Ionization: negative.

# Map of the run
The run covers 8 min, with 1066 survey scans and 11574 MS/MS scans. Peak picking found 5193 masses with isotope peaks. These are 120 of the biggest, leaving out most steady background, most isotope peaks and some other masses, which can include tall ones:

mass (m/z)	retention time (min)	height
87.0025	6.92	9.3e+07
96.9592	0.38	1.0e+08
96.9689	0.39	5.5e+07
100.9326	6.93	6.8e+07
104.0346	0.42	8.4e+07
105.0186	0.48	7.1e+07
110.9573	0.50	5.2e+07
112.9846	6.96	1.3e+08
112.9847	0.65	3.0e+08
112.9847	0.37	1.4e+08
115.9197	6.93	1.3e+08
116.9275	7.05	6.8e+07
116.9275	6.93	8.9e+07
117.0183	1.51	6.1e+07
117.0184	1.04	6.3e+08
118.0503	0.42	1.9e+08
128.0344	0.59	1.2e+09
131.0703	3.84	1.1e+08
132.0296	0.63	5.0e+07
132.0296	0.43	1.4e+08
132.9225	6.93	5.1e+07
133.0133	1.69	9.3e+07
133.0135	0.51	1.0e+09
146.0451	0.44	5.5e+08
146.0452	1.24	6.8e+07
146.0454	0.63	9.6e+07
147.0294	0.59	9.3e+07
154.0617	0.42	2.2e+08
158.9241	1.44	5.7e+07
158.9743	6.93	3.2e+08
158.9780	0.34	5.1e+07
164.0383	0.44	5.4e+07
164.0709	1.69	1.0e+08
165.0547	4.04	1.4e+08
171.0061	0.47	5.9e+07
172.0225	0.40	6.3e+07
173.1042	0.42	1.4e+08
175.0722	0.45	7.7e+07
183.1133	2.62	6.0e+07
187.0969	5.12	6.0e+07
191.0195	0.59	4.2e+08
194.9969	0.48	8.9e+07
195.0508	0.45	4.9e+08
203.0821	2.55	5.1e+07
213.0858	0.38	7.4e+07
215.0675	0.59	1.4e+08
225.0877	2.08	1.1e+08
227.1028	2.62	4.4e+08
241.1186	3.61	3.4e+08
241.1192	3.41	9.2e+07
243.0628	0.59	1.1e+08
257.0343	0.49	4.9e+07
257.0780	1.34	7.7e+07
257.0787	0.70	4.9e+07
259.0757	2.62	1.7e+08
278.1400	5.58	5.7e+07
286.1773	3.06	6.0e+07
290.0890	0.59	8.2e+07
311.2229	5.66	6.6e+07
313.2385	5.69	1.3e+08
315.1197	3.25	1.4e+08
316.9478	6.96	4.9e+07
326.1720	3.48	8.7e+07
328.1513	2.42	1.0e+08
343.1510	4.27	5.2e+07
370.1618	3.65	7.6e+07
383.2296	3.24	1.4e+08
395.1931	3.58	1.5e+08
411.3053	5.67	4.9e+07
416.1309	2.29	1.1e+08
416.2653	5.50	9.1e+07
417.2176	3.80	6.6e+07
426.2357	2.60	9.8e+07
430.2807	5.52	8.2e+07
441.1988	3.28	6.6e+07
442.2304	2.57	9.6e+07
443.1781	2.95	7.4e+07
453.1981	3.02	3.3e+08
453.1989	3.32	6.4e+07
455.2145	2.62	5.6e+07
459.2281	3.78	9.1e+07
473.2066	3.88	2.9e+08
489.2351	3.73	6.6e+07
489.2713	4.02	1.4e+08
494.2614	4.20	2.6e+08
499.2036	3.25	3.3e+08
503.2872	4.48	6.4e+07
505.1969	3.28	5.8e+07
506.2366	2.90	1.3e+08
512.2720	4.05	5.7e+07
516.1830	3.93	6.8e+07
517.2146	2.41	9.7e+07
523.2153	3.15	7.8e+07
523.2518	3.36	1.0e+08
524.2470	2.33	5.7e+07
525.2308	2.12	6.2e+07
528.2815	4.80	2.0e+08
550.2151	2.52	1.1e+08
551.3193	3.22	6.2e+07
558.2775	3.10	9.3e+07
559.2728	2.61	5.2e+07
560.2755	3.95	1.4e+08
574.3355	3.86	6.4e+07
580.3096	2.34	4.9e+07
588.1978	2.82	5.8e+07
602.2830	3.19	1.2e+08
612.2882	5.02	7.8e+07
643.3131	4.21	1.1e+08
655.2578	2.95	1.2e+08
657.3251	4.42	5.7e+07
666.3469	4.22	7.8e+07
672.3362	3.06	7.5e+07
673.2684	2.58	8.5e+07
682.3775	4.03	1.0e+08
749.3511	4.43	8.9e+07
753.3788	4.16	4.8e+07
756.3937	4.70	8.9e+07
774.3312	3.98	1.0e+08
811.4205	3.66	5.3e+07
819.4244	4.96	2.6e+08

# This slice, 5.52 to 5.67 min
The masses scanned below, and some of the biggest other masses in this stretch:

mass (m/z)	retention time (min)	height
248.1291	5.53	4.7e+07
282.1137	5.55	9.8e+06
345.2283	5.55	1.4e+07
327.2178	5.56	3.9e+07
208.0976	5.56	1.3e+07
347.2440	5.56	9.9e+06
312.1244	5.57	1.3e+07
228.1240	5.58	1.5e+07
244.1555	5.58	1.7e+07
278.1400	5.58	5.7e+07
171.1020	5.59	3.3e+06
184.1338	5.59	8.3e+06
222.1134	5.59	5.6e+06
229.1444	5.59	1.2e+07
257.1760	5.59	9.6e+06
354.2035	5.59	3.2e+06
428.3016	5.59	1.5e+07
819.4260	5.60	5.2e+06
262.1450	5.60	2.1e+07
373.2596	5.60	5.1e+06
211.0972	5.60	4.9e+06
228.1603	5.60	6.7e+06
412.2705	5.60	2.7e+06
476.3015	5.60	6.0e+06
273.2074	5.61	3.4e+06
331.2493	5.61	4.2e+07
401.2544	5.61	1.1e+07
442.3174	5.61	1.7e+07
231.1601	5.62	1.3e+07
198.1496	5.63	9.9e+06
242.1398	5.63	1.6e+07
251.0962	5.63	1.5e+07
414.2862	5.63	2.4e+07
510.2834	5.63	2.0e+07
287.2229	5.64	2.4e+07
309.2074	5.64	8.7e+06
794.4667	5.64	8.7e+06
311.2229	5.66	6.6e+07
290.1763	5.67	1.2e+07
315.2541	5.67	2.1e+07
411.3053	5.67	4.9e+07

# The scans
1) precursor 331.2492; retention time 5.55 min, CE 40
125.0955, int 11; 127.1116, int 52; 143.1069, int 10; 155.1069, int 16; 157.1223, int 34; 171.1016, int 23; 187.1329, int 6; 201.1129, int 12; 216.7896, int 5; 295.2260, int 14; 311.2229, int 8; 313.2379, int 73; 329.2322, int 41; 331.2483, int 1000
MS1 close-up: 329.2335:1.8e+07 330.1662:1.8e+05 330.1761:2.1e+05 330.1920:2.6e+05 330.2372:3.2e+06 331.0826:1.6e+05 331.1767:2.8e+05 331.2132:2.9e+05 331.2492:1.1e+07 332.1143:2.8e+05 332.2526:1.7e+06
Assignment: Likely formula C18H36O5 ([M-H]-, ion C18H35O5-). Class: Fatty Acyls.
Peaks: m/z 125.0955 C8H13O- | m/z 127.1116 C8H15O- | m/z 143.1069 C8H15O2- | m/z 155.1069 C9H15O2- | m/z 157.1223 C9H17O2- | m/z 171.1016 C9H15O3- | m/z 187.1329 C10H19O3- | m/z 201.1129 C10H17O4- | m/z 295.2260 C18H31O3- (loss of 2 H2O) | m/z 313.2379 C18H33O4- (loss of H2O) | m/z 331.2483 precursor

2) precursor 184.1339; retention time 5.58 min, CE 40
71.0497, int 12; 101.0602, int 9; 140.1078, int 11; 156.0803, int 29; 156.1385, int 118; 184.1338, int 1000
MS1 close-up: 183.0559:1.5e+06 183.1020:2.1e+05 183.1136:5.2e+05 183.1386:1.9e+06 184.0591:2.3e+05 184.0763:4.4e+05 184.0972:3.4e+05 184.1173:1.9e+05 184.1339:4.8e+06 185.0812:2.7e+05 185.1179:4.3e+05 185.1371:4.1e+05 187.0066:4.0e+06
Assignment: Likely formula C10H19NO2 ([M-H]-, ion C10H18NO2-).
Peaks: m/z 71.0497 C4H7O- | m/z 101.0602 C5H9O2- (loss of C5H9N) | m/z 140.1078 C8H14NO- (loss of C2H4O) | m/z 156.1385 C9H18NO- (loss of CO) | m/z 184.1338 precursor

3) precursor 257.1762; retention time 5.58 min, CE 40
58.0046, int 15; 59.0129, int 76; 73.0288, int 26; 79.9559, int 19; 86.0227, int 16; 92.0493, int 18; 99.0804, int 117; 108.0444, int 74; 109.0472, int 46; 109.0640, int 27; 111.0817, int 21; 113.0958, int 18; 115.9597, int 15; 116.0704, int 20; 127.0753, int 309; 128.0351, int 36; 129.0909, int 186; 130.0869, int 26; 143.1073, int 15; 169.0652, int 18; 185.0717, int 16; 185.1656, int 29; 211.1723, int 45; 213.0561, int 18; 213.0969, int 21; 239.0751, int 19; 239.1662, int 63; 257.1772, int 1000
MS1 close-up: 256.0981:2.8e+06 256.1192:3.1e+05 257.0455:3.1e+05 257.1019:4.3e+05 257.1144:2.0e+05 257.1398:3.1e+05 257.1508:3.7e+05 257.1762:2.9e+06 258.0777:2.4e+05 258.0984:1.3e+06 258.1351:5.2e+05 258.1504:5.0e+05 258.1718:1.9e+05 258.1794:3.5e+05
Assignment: Tentative formulas, best first: C14H25O4-, score 0.92. Under C14H25O4-: assigned product ions: 143.1073 C8H15O2-, 129.0909 C7H13O2-, 127.0753 C7H11O2-, 113.0958 C7H13O-, 111.0817 C7H11O-, 109.0640 C7H9O-, 99.0804 C6H11O-, 73.0288 C3H5O2-, 59.0129 C2H3O2-. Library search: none.

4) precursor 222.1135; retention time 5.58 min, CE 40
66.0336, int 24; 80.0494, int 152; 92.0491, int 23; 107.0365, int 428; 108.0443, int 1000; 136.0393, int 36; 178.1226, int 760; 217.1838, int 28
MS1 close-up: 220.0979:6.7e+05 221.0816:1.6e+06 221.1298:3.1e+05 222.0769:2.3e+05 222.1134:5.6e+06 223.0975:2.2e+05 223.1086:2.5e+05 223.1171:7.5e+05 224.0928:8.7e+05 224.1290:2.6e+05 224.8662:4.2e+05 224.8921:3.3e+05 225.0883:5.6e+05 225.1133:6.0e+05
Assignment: Likely formula C12H17NO3 ([M-H]-, ion C12H16NO3-).
Peaks: m/z 80.0494 C5H6N- | m/z 108.0443 C6H6NO- | m/z 178.1226 C11H16NO- (loss of CO2)

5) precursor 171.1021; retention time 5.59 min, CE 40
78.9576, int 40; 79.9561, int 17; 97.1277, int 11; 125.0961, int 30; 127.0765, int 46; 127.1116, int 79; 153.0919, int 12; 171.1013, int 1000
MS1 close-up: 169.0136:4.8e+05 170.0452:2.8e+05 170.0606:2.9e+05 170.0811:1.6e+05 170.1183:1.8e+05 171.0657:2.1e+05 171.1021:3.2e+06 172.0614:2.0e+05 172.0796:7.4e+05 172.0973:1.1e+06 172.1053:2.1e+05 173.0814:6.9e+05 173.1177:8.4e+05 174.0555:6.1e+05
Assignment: Appears at about the same time as scan 1, which has this ion among its fragments, so it may be a piece formed before the scan. Going by this scan only: Composition C9H15O3-; not identified further.
Peaks: m/z 125.0961 C8H13O- (loss of CH2O2) | m/z 127.0765 C7H11O2- (loss of C2H4O) | m/z 127.1116 C8H15O- (loss of CO2) | m/z 153.0919 C9H13O2- (loss of H2O) | m/z 171.1013 precursor

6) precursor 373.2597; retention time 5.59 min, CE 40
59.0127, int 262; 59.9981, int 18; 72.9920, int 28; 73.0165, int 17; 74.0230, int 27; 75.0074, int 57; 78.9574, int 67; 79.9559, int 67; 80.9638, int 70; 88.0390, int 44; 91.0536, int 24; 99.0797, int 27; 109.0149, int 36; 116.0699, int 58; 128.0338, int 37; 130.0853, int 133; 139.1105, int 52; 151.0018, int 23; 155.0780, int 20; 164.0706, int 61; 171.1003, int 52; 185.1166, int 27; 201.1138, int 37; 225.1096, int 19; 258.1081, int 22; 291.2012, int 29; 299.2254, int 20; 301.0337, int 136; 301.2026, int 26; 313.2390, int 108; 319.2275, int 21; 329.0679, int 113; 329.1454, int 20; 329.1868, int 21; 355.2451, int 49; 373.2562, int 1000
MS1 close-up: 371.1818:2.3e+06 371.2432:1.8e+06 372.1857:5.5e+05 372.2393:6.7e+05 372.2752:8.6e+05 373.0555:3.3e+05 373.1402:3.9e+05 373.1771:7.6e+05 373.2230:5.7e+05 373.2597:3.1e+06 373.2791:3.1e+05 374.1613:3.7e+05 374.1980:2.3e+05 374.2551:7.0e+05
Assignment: Ion formula probably C20H37O6-.

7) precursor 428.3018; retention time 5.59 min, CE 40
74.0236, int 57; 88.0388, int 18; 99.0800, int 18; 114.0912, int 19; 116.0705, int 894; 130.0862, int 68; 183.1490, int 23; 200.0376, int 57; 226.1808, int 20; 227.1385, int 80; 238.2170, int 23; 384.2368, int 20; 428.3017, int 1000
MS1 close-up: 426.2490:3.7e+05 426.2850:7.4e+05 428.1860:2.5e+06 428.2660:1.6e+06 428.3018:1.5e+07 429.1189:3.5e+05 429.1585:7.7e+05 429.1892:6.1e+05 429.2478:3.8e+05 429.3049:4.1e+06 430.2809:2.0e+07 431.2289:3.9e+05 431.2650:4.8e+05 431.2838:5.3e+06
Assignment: Likely formula C23H43NO6 ([M-H]-, ion C23H42NO6-). Class: Carboxylic acids and derivatives.
Peaks: m/z 74.0236 C2H4NO2- | m/z 116.0705 C5H10NO2- | m/z 130.0862 C6H12NO2- | m/z 428.3017 precursor

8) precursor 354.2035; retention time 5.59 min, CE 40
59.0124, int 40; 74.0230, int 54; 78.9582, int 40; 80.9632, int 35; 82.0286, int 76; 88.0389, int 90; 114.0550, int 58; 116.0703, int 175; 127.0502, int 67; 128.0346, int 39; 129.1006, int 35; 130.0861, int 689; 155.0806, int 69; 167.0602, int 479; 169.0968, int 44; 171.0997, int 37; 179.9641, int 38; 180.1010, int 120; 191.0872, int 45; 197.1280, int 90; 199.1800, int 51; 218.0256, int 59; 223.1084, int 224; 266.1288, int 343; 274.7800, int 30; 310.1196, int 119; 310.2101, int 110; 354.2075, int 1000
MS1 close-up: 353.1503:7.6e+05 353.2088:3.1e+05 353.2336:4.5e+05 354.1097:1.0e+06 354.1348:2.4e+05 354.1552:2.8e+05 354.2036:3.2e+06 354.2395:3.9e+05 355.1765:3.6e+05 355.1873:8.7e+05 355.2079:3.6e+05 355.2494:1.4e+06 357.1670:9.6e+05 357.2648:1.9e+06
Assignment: Precursor loses CO2 to 310.2101. Low-mass fragments fit 128.0346 C5H6NO3-, 116.0703 C5H10NO2-, 114.0550 C5H8NO2-, 88.0389 C3H6NO2-, 74.0230 C2H4NO2-, 59.0124 C2H3O2-. Tentative formulas, best first: C17H28N3O5-, score 0.46. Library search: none.

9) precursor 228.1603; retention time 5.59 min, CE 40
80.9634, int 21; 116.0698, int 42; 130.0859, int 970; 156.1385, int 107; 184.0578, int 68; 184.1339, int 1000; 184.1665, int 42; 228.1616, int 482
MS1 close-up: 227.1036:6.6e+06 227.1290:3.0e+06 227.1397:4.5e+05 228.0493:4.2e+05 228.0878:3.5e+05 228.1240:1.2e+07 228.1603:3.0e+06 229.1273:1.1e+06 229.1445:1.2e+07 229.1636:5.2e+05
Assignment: Ion formula probably C12H22NO3-. The spectrum may be mixed.
Peaks: m/z 116.0698 C5H10NO2- | m/z 130.0859 C6H12NO2- (loss of C6H10O) | m/z 156.1385 C9H18NO- (loss of C3H4O2) | m/z 184.1339 C10H18NO2- (loss of C2H4O)

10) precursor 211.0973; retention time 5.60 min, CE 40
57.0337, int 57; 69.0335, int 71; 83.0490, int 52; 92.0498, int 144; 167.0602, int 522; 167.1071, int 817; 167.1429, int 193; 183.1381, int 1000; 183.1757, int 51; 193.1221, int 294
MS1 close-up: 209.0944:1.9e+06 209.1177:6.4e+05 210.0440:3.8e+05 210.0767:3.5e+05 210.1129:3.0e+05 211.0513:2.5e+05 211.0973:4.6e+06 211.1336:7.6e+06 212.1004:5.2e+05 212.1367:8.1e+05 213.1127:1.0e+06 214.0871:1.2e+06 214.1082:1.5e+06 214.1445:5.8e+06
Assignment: Ion formula probably C11H15O4-. The spectrum may be mixed.

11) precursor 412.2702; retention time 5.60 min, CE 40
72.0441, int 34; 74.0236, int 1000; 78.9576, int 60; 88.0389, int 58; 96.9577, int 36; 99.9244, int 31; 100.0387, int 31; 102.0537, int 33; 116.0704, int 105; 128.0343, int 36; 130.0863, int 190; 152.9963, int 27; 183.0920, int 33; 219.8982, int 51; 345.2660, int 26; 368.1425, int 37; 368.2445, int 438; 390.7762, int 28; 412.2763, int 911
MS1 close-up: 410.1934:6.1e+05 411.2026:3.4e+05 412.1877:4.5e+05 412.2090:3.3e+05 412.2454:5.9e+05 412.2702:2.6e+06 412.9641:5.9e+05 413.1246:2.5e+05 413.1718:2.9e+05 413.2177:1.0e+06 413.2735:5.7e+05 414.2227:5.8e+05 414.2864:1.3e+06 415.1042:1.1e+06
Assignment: Low-mass fragments fit 116.0704 C5H10NO2-, 88.0389 C3H6NO2-, 74.0236 C2H4NO2-. Commonly read as 74.0236 (glycinate), though other structures fit. No confident formula. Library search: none.

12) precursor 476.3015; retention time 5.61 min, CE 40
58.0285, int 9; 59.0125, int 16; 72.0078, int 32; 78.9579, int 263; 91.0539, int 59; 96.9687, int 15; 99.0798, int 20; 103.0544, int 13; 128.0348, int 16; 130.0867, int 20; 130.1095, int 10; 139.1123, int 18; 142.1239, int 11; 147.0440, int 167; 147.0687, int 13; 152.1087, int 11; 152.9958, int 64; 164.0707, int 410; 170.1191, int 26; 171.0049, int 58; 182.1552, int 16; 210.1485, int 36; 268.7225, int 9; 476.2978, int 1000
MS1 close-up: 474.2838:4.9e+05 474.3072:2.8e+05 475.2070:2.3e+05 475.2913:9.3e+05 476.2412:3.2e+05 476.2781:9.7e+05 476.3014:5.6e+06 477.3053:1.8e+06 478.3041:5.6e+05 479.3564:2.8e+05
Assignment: Likely formula C27H43NO6 ([M-H]-, ion C27H42NO6-). Class: Carboxylic acids and derivatives.
Peaks: m/z 72.0078 C2H2NO2- | m/z 91.0539 C7H7- | m/z 99.0798 C6H11O- | m/z 130.0867 C6H12NO2- | m/z 139.1123 C9H15O- | m/z 147.0440 C9H7O2- | m/z 164.0707 C9H10NO2- | m/z 210.1485 C12H20NO2- | m/z 476.2978 precursor

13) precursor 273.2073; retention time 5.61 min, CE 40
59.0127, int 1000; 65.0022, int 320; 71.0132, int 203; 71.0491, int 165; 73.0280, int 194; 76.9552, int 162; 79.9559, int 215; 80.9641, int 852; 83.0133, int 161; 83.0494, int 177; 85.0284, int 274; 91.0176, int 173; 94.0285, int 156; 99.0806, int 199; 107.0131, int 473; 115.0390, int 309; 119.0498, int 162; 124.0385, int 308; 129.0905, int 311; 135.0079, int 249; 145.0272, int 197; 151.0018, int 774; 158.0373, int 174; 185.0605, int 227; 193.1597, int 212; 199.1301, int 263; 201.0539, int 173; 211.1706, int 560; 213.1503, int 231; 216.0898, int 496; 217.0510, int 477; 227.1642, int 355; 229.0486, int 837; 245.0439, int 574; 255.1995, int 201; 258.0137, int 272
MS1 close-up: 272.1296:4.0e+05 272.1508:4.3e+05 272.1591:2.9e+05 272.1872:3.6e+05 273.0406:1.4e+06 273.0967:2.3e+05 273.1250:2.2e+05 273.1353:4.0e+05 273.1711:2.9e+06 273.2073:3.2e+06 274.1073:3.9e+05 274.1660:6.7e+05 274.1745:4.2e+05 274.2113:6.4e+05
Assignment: Precursor loses C2H6O to 227.1642. Low-mass fragments fit 115.0390 C5H7O3-, 85.0284 C4H5O2-, 73.0280 C3H5O2-, 71.0132 C3H3O2-, 59.0127 C2H3O2-. No confident formula. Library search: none. The spectrum may be mixed.

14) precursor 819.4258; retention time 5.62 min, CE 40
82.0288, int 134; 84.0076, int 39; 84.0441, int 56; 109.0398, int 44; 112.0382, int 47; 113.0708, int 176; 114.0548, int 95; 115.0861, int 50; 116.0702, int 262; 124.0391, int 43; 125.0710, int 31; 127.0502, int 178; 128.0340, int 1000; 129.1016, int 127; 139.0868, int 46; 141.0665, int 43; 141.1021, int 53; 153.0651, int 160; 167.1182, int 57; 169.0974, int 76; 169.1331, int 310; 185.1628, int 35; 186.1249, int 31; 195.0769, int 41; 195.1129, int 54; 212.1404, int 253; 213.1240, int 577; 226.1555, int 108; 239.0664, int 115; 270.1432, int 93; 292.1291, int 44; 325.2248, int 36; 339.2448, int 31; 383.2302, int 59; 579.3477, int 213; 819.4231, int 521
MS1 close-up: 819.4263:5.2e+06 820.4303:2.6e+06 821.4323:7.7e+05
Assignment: Likely formula C38H60N8O12 ([M-H]-, ion C38H59N8O12-). Class: Polypeptides.
Peaks: m/z 82.0288 C4H4NO- | m/z 84.0441 C4H6NO- | m/z 109.0398 C5H5N2O- | m/z 113.0708 C5H9N2O- | m/z 114.0548 C5H8NO2- | m/z 115.0861 C5H11N2O- | m/z 116.0702 C5H10NO2- | m/z 124.0391 C6H6NO2- | m/z 127.0502 C5H7N2O2- | m/z 128.0340 C5H6NO3- | m/z 129.1016 C6H13N2O- | m/z 139.0868 C7H11N2O- | m/z 141.0665 C6H9N2O2- | m/z 141.1021 C7H13N2O- | m/z 153.0651 C7H9N2O2- | m/z 167.1182 C9H15N2O- | m/z 169.0974 C8H13N2O2- | m/z 169.1331 C9H17N2O- | m/z 195.0769 C9H11N2O3- | m/z 195.1129 C10H15N2O2- | m/z 213.1240 C10H17N2O3- | m/z 819.4231 precursor

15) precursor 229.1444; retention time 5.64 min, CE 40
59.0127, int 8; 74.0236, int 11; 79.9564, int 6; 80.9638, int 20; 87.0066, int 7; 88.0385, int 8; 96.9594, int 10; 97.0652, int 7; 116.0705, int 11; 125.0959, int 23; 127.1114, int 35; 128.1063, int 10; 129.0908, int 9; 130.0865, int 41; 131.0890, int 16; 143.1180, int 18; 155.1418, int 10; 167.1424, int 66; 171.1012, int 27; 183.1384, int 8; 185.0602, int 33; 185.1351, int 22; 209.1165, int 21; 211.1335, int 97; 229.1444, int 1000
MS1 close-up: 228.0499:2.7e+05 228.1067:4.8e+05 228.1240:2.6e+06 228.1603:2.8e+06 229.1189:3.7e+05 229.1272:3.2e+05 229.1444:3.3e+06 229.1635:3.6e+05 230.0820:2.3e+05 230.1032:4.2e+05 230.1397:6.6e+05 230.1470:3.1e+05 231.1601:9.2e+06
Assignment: Composition C12H21O4-; not identified further.
Peaks: m/z 59.0127 C2H3O2- | m/z 97.0652 C6H9O- | m/z 125.0959 C8H13O- | m/z 127.1114 C8H15O- | m/z 129.0908 C7H13O2- | m/z 155.1418 C10H19O- (loss of C2H2O3) | m/z 167.1424 C11H19O- (loss of CH2O3) | m/z 171.1012 C9H15O3- (loss of C3H6O) | m/z 183.1384 C11H19O2- (loss of CH2O2) | m/z 211.1335 C12H19O3- (loss of H2O) | m/z 229.1444 precursor

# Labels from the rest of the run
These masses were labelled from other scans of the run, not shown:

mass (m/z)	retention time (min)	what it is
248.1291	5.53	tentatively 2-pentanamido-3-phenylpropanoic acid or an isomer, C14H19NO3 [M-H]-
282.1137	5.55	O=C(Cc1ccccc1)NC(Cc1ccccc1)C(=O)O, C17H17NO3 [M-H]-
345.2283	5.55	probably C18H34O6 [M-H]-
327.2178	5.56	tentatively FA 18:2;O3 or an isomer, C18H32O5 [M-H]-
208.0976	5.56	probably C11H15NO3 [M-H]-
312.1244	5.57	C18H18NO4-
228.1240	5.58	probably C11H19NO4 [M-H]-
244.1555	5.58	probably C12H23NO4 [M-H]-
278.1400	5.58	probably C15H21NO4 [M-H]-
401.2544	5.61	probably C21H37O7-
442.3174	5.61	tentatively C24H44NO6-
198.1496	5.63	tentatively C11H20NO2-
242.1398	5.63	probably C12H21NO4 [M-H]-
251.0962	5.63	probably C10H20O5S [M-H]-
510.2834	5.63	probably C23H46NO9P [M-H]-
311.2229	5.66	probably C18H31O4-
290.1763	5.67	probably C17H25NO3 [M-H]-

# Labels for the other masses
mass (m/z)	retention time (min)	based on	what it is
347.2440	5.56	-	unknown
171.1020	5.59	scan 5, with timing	C9H15O3-, probably an in-source fragment of the molecule that gives 331.2493 (C18H36O5)
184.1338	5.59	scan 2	probably C10H19NO2 [M-H]-
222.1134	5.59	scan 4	probably C12H17NO3 [M-H]-
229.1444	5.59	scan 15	C12H21O4-
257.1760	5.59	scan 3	unknown
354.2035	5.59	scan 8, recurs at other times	unknown (perhaps background, or a peak's tail)
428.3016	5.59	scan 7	probably C23H43NO6 [M-H]-
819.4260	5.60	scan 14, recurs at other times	probably C38H60N8O12 [M-H]- (perhaps background, or a peak's tail)
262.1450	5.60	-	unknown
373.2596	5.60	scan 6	tentatively C20H37O6-
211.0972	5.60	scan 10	tentatively C11H15O4- (the spectrum may be mixed)
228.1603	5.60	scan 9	tentatively C12H22NO3- (the spectrum may be mixed)
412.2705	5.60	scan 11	unknown
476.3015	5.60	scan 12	probably C27H43NO6 [M-H]-
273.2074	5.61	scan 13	unknown
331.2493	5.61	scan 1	probably C18H36O5 [M-H]-
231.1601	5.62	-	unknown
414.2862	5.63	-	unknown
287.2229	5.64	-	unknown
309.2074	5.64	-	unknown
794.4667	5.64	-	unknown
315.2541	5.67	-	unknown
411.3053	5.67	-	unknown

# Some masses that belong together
- At 5.61 min, 2 masses probably come from one molecule, C18H36O5: 331.2493 [M-H]- and 171.1020 fragment.